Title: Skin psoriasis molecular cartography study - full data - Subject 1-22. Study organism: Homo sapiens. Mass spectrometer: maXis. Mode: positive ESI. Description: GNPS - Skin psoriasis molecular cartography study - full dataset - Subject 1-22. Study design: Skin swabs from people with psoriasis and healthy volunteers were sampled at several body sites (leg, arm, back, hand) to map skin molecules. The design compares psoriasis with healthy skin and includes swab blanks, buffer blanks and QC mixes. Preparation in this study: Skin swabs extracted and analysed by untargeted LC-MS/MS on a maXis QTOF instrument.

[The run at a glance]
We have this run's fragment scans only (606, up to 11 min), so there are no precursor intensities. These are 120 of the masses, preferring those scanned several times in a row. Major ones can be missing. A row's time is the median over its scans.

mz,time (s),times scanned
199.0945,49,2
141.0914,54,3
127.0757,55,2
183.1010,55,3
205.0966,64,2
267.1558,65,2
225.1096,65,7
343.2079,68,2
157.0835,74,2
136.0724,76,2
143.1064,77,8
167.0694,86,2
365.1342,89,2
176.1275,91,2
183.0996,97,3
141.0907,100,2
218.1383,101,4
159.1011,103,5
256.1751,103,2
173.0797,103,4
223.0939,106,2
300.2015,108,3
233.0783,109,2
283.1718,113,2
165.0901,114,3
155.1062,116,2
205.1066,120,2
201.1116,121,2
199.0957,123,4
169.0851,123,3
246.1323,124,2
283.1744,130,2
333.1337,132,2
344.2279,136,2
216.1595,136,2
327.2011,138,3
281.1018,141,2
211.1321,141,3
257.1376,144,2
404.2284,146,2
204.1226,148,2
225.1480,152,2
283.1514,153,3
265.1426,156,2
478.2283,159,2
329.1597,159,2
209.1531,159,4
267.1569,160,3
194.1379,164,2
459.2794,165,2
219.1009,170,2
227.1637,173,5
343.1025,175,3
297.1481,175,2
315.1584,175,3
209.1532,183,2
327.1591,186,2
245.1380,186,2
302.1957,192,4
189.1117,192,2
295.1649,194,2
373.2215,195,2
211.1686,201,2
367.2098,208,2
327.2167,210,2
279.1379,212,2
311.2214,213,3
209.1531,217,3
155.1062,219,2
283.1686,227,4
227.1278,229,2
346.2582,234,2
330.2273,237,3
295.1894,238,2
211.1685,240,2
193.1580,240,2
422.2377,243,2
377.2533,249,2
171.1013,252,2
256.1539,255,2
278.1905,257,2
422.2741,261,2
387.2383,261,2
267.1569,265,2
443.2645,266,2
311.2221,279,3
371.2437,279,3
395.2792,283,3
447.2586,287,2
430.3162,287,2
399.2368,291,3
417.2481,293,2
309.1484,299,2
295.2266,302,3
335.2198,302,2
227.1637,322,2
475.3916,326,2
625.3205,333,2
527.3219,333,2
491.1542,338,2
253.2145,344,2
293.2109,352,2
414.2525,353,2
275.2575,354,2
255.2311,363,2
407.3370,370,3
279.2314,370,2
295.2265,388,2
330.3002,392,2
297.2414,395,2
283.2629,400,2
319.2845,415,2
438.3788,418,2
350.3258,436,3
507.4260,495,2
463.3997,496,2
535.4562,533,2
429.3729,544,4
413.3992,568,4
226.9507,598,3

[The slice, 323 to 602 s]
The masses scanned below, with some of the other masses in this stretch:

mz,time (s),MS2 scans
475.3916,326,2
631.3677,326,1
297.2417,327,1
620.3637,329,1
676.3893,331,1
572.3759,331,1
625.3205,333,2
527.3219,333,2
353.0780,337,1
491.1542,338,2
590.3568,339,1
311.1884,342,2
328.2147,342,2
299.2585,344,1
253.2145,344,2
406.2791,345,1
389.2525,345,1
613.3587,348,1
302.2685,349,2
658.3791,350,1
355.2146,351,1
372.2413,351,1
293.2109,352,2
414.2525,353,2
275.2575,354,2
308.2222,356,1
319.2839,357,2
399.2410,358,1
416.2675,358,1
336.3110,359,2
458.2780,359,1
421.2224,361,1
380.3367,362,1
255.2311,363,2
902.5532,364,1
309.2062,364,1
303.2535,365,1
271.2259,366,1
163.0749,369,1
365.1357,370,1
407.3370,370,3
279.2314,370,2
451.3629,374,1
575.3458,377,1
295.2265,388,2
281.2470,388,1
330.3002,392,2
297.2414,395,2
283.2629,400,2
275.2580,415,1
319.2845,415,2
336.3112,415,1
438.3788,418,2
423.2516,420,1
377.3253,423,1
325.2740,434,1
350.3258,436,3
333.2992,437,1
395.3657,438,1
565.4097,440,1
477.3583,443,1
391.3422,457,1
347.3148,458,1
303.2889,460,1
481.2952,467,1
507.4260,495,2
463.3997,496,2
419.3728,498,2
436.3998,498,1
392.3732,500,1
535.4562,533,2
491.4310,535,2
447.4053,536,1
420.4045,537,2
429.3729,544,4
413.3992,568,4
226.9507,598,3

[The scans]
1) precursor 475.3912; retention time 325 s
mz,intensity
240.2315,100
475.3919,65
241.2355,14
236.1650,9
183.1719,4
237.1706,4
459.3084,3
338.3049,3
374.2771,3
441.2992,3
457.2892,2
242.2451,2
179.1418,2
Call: Ranked ion formulas (unconfirmed): C29H51N2O3+, score 0.16. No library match.

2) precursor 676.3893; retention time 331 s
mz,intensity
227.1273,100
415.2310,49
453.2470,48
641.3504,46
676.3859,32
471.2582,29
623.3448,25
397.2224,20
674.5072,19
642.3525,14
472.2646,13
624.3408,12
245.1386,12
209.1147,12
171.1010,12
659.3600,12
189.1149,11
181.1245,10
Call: Ion C33H58NO13+, likely [M+NH4]+ of C33H54O13; structure open. Estimated probability 0.92.
Fragment ions:
- 171.1010 C9H15O3+
- 189.1149 C12H15NO+•
- 227.1273 C12H19O4+
- 245.1386 C12H21O5+
- 397.2224 C21H33O7+
- 415.2310 C21H35O8+
- 453.2470 C24H37O8+
- 471.2582 C24H39O9+
- 472.2646 C24H40O9+•
- 623.3448 C33H51O11+ (loss of 2 H2O + NH3)
- 624.3408 C32H50NO11+
- 641.3504 C33H53O12+ (loss of H2O + NH3)
- 659.3600 C33H55O13+ (loss of NH3)
- 676.3859 precursor

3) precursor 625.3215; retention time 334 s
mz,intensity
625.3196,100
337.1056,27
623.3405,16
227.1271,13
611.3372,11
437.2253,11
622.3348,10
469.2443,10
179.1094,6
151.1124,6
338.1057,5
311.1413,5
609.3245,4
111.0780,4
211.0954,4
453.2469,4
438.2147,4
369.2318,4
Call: Ion formula probably C30H50NaO12+. This scan alone may not settle the call. Estimated probability 0.58.
Fragment ions:
- 111.0780 C5H12NaO+
- 151.1124 C10H15O+
- 227.1271 C12H19O4+
- 469.2443 C24H37O9+
- 625.3196 precursor

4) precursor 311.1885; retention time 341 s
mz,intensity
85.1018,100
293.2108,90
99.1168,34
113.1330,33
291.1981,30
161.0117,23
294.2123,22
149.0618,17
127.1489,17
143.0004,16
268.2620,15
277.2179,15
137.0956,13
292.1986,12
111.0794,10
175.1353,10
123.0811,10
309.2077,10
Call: Ion formula probably C14H31O5S+. Estimated probability 0.51.
Fragment ions:
- 85.1018 C6H13+
- 99.1168 C7H15+
- 111.0794 C7H11O+
- 113.1330 C8H17+
- 123.0811 C8H11O+
- 127.1489 C9H19+
- 137.0956 C9H13O+
- 143.0004 C2H7O5S+
- 149.0618 C6H13O2S+

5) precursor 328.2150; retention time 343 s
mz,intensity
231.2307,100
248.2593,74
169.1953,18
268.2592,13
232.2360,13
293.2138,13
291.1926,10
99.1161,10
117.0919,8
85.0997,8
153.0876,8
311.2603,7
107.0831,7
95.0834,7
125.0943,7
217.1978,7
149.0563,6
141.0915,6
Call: Tentatively C12-ae1s (tentative), CCCCCCCCCCCCOCCOS(=O)(=O)O or a related isomer (C14H30O5S, [M+NH4]+). This ion alone may not settle the call. Estimated probability 0.53.
Fragment ions:
- 99.1161 C7H15+
- 117.0919 C6H13O2+
- 141.0915 C8H13O2+
- 169.1953 C12H25+
- 217.1978 C13H29S+
- 231.2307 C14H31O2+ (loss of H3NO3S)

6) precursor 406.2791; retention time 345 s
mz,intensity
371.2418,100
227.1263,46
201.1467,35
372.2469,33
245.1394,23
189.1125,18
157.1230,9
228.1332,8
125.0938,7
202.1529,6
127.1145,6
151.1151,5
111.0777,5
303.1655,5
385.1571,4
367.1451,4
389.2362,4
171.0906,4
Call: The ion is C20H40NO7+. This ion alone may not settle the call. Estimated probability 0.93.
Fragment ions:
- 157.1230 C9H17O2+
- 189.1125 C9H17O4+
- 201.1467 C11H21O3+
- 245.1394 C12H21O5+
- 371.2418 C20H35O6+ (loss of H2O + NH3)

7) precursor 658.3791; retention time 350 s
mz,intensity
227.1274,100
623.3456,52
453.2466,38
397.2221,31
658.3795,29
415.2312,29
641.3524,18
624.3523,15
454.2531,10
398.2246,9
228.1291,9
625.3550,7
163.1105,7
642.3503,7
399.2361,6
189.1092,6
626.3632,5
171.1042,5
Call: Ion C33H56NO12+, likely [M+NH4]+ of C33H52O12; structure open. Estimated probability 0.91.
Fragment ions:
- 163.1105 C11H15O+
- 227.1274 C12H19O4+
- 397.2221 C21H33O7+
- 399.2361 C21H35O7+
- 415.2312 C21H35O8+
- 453.2466 C24H37O8+
- 454.2531 C24H38O8+•
- 623.3456 C33H51O11+ (loss of H2O + NH3)
- 624.3523 C33H52O11+•
- 641.3524 C33H53O12+ (loss of NH3)
- 642.3503 C32H52NO12+ (loss of CH4)
- 658.3795 precursor

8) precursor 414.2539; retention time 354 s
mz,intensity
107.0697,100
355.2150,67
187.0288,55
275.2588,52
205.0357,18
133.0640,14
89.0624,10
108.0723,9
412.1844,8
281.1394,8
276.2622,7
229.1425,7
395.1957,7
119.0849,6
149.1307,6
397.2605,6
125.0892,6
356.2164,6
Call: Ion formula probably C18H40NO7S+. Estimated probability 0.89.
Fragment ions:
- 107.0697 C4H11O3+
- 119.0849 C9H11+
- 133.0640 C9H9O+
- 187.0288 C7H9NO3S+•
- 275.2588 C16H35O3+
- 281.1394 C12H25O5S+
- 355.2150 C16H35O6S+ (loss of C2H5NO)

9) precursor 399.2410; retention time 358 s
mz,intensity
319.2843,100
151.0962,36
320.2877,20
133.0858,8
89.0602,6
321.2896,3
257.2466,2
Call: Tentatively 2-[2-(2-dodecoxyethoxy)ethoxy]ethyl hydrogen sulfate, CCCCCCCCCCCCOCCOCCOCCOS(=O)(=O)O or a related isomer (C18H38O7S, [M+H]+). Estimated probability 0.56. Likely class: Organic sulfuric acids and derivatives.
Fragment ions:
- 89.0602 C4H9O2+
- 133.0858 C6H13O3+
- 151.0962 C6H15O4+
- 319.2843 C18H39O4+ (loss of SO3)

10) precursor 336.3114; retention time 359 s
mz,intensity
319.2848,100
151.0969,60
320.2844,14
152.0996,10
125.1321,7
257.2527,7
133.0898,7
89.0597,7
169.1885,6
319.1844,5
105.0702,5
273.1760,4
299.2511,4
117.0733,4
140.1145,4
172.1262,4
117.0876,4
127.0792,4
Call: [M+NH4]+ of C18H38O4; probably Triethylene Glycol Monododecyl Ether, CCCCCCCCCCCCOCCOCCOCCO or a near isomer. Estimated probability 0.75. Likely class: Organooxygen compounds. This scan alone may not settle the call.
Fragment ions:
- 105.0702 C8H9+
- 125.1321 C9H17+
- 151.0969 C6H15O4+
- 319.2848 C18H39O4+ (loss of NH3)

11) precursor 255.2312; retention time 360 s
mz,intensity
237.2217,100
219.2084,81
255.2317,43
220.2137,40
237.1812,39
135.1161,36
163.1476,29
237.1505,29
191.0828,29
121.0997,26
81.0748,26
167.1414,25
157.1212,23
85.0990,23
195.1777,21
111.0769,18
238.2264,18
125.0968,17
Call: The ion is C16H31O2+. Much of the strong signal is not assigned to this ion.

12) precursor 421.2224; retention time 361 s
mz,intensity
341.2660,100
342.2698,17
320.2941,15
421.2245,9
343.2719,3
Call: Comes out with scan 9, and the two masses fit one molecule, C18H38O7S, as [M+H]+ there and [M+Na]+ here. That would make the ion C18H38NaO7S+.
Fragment ions:
- 341.2660 C18H38NaO4+ (loss of SO3)
- 421.2245 precursor
Possible structures for C18H38O7S [M+Na]+ (probability):
- 2-[2-(2-dodecoxyethoxy)ethoxy]ethyl hydrogen sulfate, CCCCCCCCCCCCOCCOCCOCCOS(=O)(=O)O: 46%
- not listed: 54%

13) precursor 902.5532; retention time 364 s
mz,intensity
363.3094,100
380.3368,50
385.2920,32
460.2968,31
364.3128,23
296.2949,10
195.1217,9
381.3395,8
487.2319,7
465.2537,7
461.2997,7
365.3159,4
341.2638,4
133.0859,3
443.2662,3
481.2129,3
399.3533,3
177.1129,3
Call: Tentatively CCCCCCCCCCCCOCCOCCOCCOCCOS(=O)(=O)O or a related isomer (C20H42O8S, [2M+NH4]+). This ion alone may not settle the call. Estimated probability 0.53.
Fragment ions:
- 195.1217 C8H19O5+
- 296.2949 C19H38NO+
- 380.3368 C24H46NS+

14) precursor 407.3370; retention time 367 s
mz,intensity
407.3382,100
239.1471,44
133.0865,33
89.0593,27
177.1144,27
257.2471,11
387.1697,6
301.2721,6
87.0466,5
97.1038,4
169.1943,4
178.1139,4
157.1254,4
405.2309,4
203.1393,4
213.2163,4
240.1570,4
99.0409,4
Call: Ion C22H47O6+, likely [M+H]+ of C22H46O6; structure open. This scan alone may not settle the call. Estimated probability 0.76.
Fragment ions:
- 169.1943 C12H25+
- 239.1471 C10H23O6+
- 257.2471 C16H33O2+
- 301.2721 C18H37O3+
- 407.3382 precursor
Possible structures for C22H46O6 [M+H]+ (probability):
- Laureth-5, CCCCCCCCCCCCOCCOCCOCCOCCOCCO: 25%
- CCCCCCCCCC(C)COCCOCCOCCOCCOCCO: 4%
- CCCCCCCCC(C)CCOCCOCCOCCOCCOCCO: 3%
- CCCCCCC(C)CCCCOCCOCCOCCOCCOCCO: 3%
- CCCCCCCCC(CC)COCCOCCOCCOCCOCCO: 3%
- not listed: 62%

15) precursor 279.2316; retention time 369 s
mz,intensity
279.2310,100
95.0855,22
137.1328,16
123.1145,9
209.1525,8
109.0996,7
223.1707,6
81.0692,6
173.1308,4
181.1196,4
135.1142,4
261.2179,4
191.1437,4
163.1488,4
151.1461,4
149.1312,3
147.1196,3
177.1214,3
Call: The ion is C18H31O2+. Estimated probability 1.00.
Fragment ions:
- 81.0692 C6H9+
- 95.0855 C7H11+
- 137.1328 C10H17+
- 149.1312 C11H17+
- 163.1488 C12H19+
- 191.1437 C13H19O+ (loss of C5H12O)
- 209.1525 C13H21O2+ (loss of C5H10)
- 223.1707 C14H23O2+ (loss of C4H8)
- 279.2310 precursor

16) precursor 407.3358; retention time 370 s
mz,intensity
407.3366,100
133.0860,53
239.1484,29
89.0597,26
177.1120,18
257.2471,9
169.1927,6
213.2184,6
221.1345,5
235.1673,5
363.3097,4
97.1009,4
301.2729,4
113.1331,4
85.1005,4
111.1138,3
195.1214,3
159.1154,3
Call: C22H46O6, [M+H]+: Laureth-5 or an isomer (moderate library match). O(CCCCCCCCCCCC)CCOCCOCCOCCOCCO Chain, branch and double-bond positions are not determined. Belongs to Organic oxygen compounds / Organooxygen compounds.
Fragment ions:
- 85.1005 C6H13+
- 97.1009 C7H13+
- 113.1331 C8H17+
- 195.1214 C8H19O5+
- 239.1484 C10H23O6+
- 407.3366 precursor

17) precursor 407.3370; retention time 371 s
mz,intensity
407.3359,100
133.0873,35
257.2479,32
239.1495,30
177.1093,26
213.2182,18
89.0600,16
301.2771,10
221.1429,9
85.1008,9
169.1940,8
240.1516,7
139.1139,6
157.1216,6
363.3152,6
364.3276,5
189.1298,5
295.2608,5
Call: The ion is C22H47O6+.

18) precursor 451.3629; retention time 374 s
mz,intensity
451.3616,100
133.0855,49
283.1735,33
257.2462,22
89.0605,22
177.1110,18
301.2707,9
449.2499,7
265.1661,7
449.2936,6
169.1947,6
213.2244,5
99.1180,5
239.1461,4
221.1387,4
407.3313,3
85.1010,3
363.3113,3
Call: Ion C24H51O7+, likely [M+H]+ of C24H50O7; structure open. Estimated probability 0.96. Likely class: Organooxygen compounds.
Fragment ions:
- 85.1010 C6H13+
- 169.1947 C12H25+
- 257.2462 C16H33O2+
- 265.1661 C12H25O6+
- 283.1735 C12H27O7+
- 363.3113 C20H43O5+ (loss of C4H8O2)
- 451.3616 precursor
Possible structures for C24H50O7 [M+H]+ (probability):
- Hexaethylene glycol monododecyl ether, CCCCCCCCCCCCOCCOCCOCCOCCOCCOCCO: 46%
- not listed: 54%

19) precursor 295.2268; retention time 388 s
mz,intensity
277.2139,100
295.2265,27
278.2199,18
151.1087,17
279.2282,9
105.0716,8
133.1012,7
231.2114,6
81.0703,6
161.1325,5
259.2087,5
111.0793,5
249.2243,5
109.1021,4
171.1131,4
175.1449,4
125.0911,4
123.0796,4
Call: The ion is C18H31O3+. Estimated probability 1.00.
Fragment ions:
- 81.0703 C6H9+
- 109.1021 C8H13+
- 111.0793 C7H11O+
- 123.0796 C8H11O+
- 133.1012 C10H13+
- 161.1325 C12H17+
- 231.2114 C17H27+ (loss of CH2O2 + H2O)
- 277.2139 C18H29O2+ (loss of H2O)
- 295.2265 precursor

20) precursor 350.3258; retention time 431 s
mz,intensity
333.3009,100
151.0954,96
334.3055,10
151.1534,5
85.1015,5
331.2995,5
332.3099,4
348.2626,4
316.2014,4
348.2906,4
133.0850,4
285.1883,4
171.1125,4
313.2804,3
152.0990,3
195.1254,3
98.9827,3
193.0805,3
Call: Tentatively 2-[2-(2-tridecoxyethoxy)ethoxy]ethanol, CCCCCCCCCCCCCOCCOCCOCCO or a related isomer (C19H40O4, [M+NH4]+). This scan alone may not settle the call. Estimated probability 0.66.
Fragment ions:
- 85.1015 C6H13+
- 151.0954 C6H15O4+
- 333.3009 C19H41O4+ (loss of NH3)

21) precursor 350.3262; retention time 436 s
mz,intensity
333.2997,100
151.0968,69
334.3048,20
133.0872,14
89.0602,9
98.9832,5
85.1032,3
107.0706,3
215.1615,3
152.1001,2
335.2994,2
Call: Ion formula probably C19H44NO4+. This scan alone may not settle the call. Estimated probability 0.78.
Fragment ions:
- 151.0968 C6H15O4+
- 333.2997 C19H41O4+ (loss of NH3)
Possible structures for C19H40O4 [M+NH4]+ (probability):
- 2-[2-(2-tridecoxyethoxy)ethoxy]ethanol, CCCCCCCCCCCCCOCCOCCOCCO: 34%
- 2-[2-(2-tridecan-2-yloxyethoxy)ethoxy]ethanol, CCCCCCCCCCCC(C)OCCOCCOCCO: 4%
- not listed: 62%

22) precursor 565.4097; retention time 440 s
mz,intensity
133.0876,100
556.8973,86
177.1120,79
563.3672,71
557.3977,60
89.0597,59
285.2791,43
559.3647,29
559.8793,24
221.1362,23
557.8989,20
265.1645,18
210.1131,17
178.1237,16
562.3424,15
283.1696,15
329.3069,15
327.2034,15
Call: Ion formula probably C33H57O7+.

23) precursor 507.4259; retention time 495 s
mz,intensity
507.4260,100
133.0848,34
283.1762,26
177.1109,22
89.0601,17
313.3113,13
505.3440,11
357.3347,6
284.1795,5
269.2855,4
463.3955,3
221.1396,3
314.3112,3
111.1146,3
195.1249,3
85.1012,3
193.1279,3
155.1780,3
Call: Ion C28H59O7+, likely [M+H]+ of C28H58O7; structure open. Estimated probability 0.93. Likely class: Organooxygen compounds.
Fragment ions:
- 85.1012 C6H13+
- 155.1780 C11H23+
- 269.2855 C18H37O+
- 283.1762 C12H27O7+
- 313.3113 C20H41O2+
- 357.3347 C22H45O3+
- 463.3955 C26H55O6+ (loss of C2H4O)
- 507.4260 precursor
Possible structures for C28H58O7 [M+H]+ (probability):
- CCCCCCCCCCCCCCCCOCCOCCOCCOCCOCCOCCO: 38%
- not listed: 62%

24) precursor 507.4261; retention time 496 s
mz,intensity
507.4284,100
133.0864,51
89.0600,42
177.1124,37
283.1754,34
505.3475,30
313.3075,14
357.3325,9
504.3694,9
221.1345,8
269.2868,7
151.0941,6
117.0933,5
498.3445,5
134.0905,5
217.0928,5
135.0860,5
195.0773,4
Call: Ion C28H59O7+, likely [M+H]+ of C28H58O7; structure open. This scan alone may not settle the call. Estimated probability 0.77.
Fragment ions:
- 283.1754 C12H27O7+
- 313.3075 C20H41O2+
- 507.4284 precursor
Possible structures for C28H58O7 [M+H]+ (probability):
- CCCCCCCCCCCCCCCCOCCOCCOCCOCCOCCOCCO: 27%
- CCCCCCCCCCOCCOCCOCCOCCOCCOCCOCCCCCC: 3%
- CCCCCCCCCCCCOCCOCCOCCOCCOCCOCCCCCCO: 3%
- CCCCCCCCOCCOCCOCCOCCOCCOCCOCCCCCCCC: 3%
- not listed: 64%

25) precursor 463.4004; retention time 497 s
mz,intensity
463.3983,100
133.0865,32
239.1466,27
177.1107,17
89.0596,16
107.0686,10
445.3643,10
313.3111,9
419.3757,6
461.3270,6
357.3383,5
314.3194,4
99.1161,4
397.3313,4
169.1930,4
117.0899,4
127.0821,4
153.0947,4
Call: Ion C26H55O6+, likely [M+H]+ of C26H54O6; structure open. Estimated probability 0.82.
Fragment ions:
- 99.1161 C7H15+
- 117.0899 C6H13O2+
- 313.3111 C20H41O2+
- 357.3383 C22H45O3+
- 397.3313 C24H45O4+
- 419.3757 C24H51O5+ (loss of C2H4O)
- 463.3983 precursor
Possible structures for C26H54O6 [M+H]+ (probability):
- 2-[2-[2-[2-(2-hexadecoxyethoxy)ethoxy]ethoxy]ethoxy]ethanol, CCCCCCCCCCCCCCCCOCCOCCOCCOCCOCCO: 38%
- CCCCCCCCOCCOCCOCCOCCOCCOCCCCCCCC: 9%
- CCCCCCCCCCOCCOCCOCCOCCOCCOCCCCCC: 8%
- CCCCCCCCC(CCCCCC)COCCOCCOCCOCCOCCO: 5%
- CCCCCCCCCCCCOCCOCCOCCOCCOCCOCCCC: 5%
- not listed: 35%

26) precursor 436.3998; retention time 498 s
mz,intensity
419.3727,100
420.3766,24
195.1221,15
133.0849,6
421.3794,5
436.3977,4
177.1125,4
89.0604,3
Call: Ion C24H54NO5+, likely [M+NH4]+ of C24H50O5; structure open. Estimated probability 0.99. Likely class: Organooxygen compounds.
Fragment ions:
- 195.1221 C8H19O5+
- 419.3727 C24H51O5+ (loss of NH3)
- 436.3977 precursor
Possible structures for C24H50O5 [M+NH4]+ (probability):
- 2-[2-[2-(2-hexadecoxyethoxy)ethoxy]ethoxy]ethanol, CCCCCCCCCCCCCCCCOCCOCCOCCOCCO: 50%
- not listed: 50%

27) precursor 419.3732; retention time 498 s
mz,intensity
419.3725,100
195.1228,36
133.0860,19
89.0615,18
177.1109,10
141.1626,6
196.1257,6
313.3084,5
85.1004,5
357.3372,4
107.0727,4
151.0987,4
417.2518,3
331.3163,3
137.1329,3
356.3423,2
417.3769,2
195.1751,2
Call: Comes out with scan 26, and the two masses fit one molecule, C24H50O5, as [M+NH4]+ there and [M+H]+ here. The ion is then C24H51O5+.
Fragment ions:
- 85.1004 C6H13+
- 137.1329 C10H17+
- 141.1626 C10H21+
- 195.1228 C8H19O5+
- 195.1751 C13H23O+
- 313.3084 C20H41O2+
- 357.3372 C22H45O3+ (loss of C2H6O2)
- 419.3725 precursor
Possible structures for C24H50O5 [M+H]+ (probability):
- 2-[2-[2-(2-hexadecoxyethoxy)ethoxy]ethoxy]ethanol, CCCCCCCCCCCCCCCCOCCOCCOCCOCCO: 38%
- 1-[2-[2-(2-hydroxyethoxy)ethoxy]ethoxy]octadecan-2-ol, CCCCCCCCCCCCCCCCC(O)COCCOCCOCCO: 5%
- not listed: 57%

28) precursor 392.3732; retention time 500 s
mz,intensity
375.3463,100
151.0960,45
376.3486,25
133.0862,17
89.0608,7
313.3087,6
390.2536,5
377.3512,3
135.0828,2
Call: Ion C22H50NO4+, likely [M+NH4]+ of C22H46O4; structure open. Estimated probability 0.90.
Fragment ions:
- 151.0960 C6H15O4+
- 313.3087 C20H41O2+
- 375.3463 C22H47O4+ (loss of NH3)
Possible structures for C22H46O4 [M+NH4]+ (probability):
- 2-[2-(2-hexadecoxyethoxy)ethoxy]ethanol, CCCCCCCCCCCCCCCCOCCOCCOCCO: 46%
- not listed: 54%

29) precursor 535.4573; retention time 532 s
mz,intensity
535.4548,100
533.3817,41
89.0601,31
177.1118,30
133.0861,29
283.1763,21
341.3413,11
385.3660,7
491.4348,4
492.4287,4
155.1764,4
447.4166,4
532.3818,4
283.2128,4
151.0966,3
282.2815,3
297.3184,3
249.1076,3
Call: Ion C30H63O7+, likely [M+H]+ of C30H62O7; structure open. Estimated probability 0.89.
Fragment ions:
- 151.0966 C6H15O4+
- 283.1763 C12H27O7+
- 341.3413 C22H45O2+
- 385.3660 C24H49O3+
- 535.4548 precursor
Possible structures for C30H62O7 [M+H]+ (probability):
- CCCCCCCCCCCCCCCCCCOCCOCCOCCOCCOCCOCCO: 45%
- not listed: 55%

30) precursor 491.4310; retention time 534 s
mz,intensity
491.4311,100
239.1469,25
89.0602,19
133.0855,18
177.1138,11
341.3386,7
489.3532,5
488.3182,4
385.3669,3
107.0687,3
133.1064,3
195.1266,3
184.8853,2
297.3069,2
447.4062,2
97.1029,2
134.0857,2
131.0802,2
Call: Ion C28H59O6+, likely [M+H]+ of C28H58O6; structure open. Estimated probability 0.84.
Fragment ions:
- 239.1469 C10H23O6+
- 341.3386 C22H45O2+
- 385.3669 C24H49O3+
- 447.4062 C26H55O5+ (loss of C2H4O)
- 491.4311 precursor
Possible structures for C28H58O6 [M+H]+ (probability):
- 2-[2-[2-[2-(2-octadecoxyethoxy)ethoxy]ethoxy]ethoxy]ethanol, CCCCCCCCCCCCCCCCCCOCCOCCOCCOCCOCCO: 38%
- CCCCCCCCCCOCCOCCOCCOCCOCCOCCCCCCCC: 10%
- CCCCCCCCCCCCOCCOCCOCCOCCOCCOCCCCCC: 7%
- CCCCCCCCCCCCCOCCOCCOCCOCCOCCOCCCCC: 6%
- CCCCCCCCCC(CCCCCCC)COCCOCCOCCOCCOCCO: 3%
- not listed: 36%

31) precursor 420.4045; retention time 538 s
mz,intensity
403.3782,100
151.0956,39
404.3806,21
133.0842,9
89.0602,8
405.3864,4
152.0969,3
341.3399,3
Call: Tentatively 2-[2-(2-octadecoxyethoxy)ethoxy]ethanol, CCCCCCCCCCCCCCCCCCOCCOCCOCCO or a related isomer (C24H50O4, [M+NH4]+). Estimated probability 0.51.
Fragment ions:
- 151.0956 C6H15O4+
- 403.3782 C24H51O4+ (loss of NH3)
Possible structures for C24H50O4 [M+NH4]+ (probability):
- 2-[2-(2-octadecoxyethoxy)ethoxy]ethanol, CCCCCCCCCCCCCCCCCCOCCOCCOCCO: 40%
- CC(C)CCCCCCCCCCCCCCCOCCOCCOCCO (in silico): 3%
- not listed: 57%

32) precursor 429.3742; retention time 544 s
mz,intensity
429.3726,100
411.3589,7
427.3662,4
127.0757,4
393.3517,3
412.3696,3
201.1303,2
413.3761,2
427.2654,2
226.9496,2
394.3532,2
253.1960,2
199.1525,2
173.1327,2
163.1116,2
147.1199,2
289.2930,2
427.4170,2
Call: Ion formula probably C29H49O2+.

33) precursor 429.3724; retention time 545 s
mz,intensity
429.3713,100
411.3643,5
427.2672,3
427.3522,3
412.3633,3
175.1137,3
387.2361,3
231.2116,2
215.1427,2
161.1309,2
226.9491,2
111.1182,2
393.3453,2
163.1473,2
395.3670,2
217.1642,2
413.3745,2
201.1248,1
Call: The ion is C29H49O2+.

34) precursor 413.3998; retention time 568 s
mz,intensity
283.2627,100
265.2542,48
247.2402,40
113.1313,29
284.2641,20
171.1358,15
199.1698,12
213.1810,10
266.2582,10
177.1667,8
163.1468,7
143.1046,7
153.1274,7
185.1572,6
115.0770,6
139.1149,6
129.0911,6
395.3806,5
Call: Ranked ion formulas (unconfirmed): C26H53O3+, score 0.50. Top candidate: [M+H]+ of C26H52O3. Under C26H53O3+: fragments: 283.2627 C18H35O2+, 199.1698 C12H23O2+, 163.1468 C12H19+, 153.1274 C10H17O+, 129.0911 C7H13O2+, 113.1313 C8H17+. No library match.

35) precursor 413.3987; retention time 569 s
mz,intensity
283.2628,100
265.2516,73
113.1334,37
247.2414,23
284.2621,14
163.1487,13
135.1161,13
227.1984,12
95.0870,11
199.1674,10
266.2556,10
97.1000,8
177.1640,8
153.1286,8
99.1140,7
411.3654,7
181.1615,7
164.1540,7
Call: Small ions: 163.1487 C12H19+, 113.1334 C8H17+, 97.1000 C7H13+. Ranked ion formulas (unconfirmed): C26H53O3+, score 0.43. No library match.

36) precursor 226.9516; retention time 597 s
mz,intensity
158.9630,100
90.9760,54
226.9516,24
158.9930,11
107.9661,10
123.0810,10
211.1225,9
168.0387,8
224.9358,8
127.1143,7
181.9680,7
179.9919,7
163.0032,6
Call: Reads as salt cluster ion. Estimated probability 0.80.

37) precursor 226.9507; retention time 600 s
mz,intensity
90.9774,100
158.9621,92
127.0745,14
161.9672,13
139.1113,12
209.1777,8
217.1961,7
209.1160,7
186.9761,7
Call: Reads as salt cluster ion. Estimated probability 0.80.

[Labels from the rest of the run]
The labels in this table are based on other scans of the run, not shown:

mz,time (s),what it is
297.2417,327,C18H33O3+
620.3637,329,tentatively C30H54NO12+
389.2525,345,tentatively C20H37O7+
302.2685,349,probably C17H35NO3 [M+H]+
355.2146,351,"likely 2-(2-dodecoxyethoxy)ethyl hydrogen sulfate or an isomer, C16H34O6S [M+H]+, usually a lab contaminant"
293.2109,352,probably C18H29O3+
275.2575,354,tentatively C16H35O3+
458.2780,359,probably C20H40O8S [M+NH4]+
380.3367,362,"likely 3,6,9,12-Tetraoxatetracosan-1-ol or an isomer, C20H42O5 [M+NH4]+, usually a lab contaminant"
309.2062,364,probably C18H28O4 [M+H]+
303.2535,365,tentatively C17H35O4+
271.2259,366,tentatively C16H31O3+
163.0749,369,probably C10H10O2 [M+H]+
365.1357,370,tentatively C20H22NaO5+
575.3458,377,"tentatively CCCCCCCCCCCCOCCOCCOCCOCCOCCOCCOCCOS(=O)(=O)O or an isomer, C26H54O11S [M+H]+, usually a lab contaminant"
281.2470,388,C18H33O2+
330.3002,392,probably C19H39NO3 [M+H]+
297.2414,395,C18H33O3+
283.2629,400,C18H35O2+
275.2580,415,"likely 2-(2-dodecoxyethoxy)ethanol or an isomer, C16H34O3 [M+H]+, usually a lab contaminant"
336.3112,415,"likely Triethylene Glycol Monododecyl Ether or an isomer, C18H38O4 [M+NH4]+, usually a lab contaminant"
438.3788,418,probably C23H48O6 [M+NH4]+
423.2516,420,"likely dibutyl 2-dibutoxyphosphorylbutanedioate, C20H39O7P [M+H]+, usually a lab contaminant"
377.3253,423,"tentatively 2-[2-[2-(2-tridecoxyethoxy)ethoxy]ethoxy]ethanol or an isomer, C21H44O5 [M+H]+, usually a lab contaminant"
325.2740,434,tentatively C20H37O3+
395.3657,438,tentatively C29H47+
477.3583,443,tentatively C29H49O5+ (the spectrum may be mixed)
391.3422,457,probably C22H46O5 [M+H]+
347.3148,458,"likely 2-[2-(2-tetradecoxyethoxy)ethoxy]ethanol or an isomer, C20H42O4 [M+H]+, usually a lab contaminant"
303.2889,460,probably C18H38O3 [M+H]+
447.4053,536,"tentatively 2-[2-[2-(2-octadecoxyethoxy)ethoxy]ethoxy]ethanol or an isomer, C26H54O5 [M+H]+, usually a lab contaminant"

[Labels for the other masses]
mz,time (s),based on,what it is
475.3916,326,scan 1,no label
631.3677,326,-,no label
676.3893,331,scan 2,probably C33H54O13 [M+NH4]+
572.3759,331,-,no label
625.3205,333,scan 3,tentatively C30H50NaO12+
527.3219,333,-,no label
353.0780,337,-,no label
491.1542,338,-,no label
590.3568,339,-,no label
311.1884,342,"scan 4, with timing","probably [M+H]+ of the molecule that gives 328.2147 (tentatively C12-ae1s (tentative) or an isomer), usually a lab contaminant"
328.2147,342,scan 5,"tentatively C12-ae1s (tentative) or an isomer, C14H30O5S [M+NH4]+, usually a lab contaminant"
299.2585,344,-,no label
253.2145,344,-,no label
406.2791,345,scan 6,probably C20H40NO7+
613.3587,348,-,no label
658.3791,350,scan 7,probably C33H52O12 [M+NH4]+
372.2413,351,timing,"probably [M+NH4]+ of the molecule that gives 355.2146 (likely 2-(2-dodecoxyethoxy)ethyl hydrogen sulfate or an isomer), usually a lab contaminant"
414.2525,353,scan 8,tentatively C18H40NO7S+
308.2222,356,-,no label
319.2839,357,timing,"probably [M+H]+ of the molecule that gives 336.3110 (likely Triethylene Glycol Monododecyl Ether or an isomer), usually a lab contaminant"
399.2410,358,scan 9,"tentatively 2-[2-(2-dodecoxyethoxy)ethoxy]ethyl hydrogen sulfate or an isomer, C18H38O7S [M+H]+, usually a lab contaminant"
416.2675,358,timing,"probably [M+NH4]+ of the molecule that gives 399.2410 (C18H38O7S), usually a lab contaminant"
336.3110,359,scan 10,"likely Triethylene Glycol Monododecyl Ether or an isomer, C18H38O4 [M+NH4]+, usually a lab contaminant"
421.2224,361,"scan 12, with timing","probably [M+Na]+ of the molecule that gives 399.2410 (C18H38O7S), usually a lab contaminant"
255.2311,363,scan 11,probably C16H31O2+ (the spectrum may be mixed)
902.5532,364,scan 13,"tentatively CCCCCCCCCCCCOCCOCCOCCOCCOS(=O)(=O)O or an isomer, C20H42O8S [2M+NH4]+, usually a lab contaminant"
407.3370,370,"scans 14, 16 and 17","tentatively Laureth-5 or an isomer, C22H46O6 [M+H]+, usually a lab contaminant"
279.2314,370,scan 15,C18H31O2+
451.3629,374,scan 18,probably C24H50O7 [M+H]+
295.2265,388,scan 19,C18H31O3+
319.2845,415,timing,"probably [M+H]+ of the molecule that gives 336.3112 (likely Triethylene Glycol Monododecyl Ether or an isomer), usually a lab contaminant"
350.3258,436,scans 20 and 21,"tentatively 2-[2-(2-tridecoxyethoxy)ethoxy]ethanol or an isomer, C19H40O4 [M+NH4]+, usually a lab contaminant"
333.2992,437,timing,"probably [M+H]+ of the molecule that gives 350.3258 (tentatively 2-[2-(2-tridecoxyethoxy)ethoxy]ethanol or an isomer), usually a lab contaminant"
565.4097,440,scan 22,tentatively C33H57O7+
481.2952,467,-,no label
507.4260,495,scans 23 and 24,probably C28H58O7 [M+H]+
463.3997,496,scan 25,probably C26H54O6 [M+H]+
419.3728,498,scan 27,probably C24H50O5 [M+H]+
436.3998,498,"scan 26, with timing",probably [M+NH4]+ of the molecule that gives 419.3728 (C24H50O5)
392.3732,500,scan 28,probably C22H46O4 [M+NH4]+
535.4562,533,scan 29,probably C30H62O7 [M+H]+
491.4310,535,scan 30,probably C28H58O6 [M+H]+
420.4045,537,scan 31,"tentatively 2-[2-(2-octadecoxyethoxy)ethoxy]ethanol or an isomer, C24H50O4 [M+NH4]+, usually a lab contaminant"
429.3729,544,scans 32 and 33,tentatively C29H49O2+
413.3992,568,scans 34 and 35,no label
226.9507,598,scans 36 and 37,probably a salt cluster ion

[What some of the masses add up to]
- At 342 s, 2 masses probably come from one molecule, tentatively C12-ae1s (tentative) or an isomer (C14H30O5S), usually a lab contaminant: 328.2147 [M+NH4]+ and 311.1884 [M+H]+.
- At 351 s, 2 masses probably come from one molecule, likely 2-(2-dodecoxyethoxy)ethyl hydrogen sulfate or an isomer (C16H34O6S), usually a lab contaminant: 355.2146 [M+H]+ and 372.2413 [M+NH4]+.
- At 358 s, 3 masses probably come from one molecule, tentatively 2-[2-(2-dodecoxyethoxy)ethoxy]ethyl hydrogen sulfate or an isomer (C18H38O7S), usually a lab contaminant: 399.2410 [M+H]+, 421.2224 [M+Na]+ and 416.2675 [M+NH4]+.
- At 359 s, 2 masses probably come from one molecule, likely Triethylene Glycol Monododecyl Ether or an isomer (C18H38O4), usually a lab contaminant: 336.3110 [M+NH4]+ and 319.2839 [M+H]+.
- At 415 s, 2 masses probably come from one molecule, likely Triethylene Glycol Monododecyl Ether or an isomer (C18H38O4), usually a lab contaminant: 336.3112 [M+NH4]+ and 319.2845 [M+H]+.
- At 436 s, 2 masses probably come from one molecule, tentatively 2-[2-(2-tridecoxyethoxy)ethoxy]ethanol or an isomer (C19H40O4), usually a lab contaminant: 350.3258 [M+NH4]+ and 333.2992 [M+H]+.
- At 498 s, 2 masses probably come from one molecule, C24H50O5: 419.3728 [M+H]+ and 436.3998 [M+NH4]+.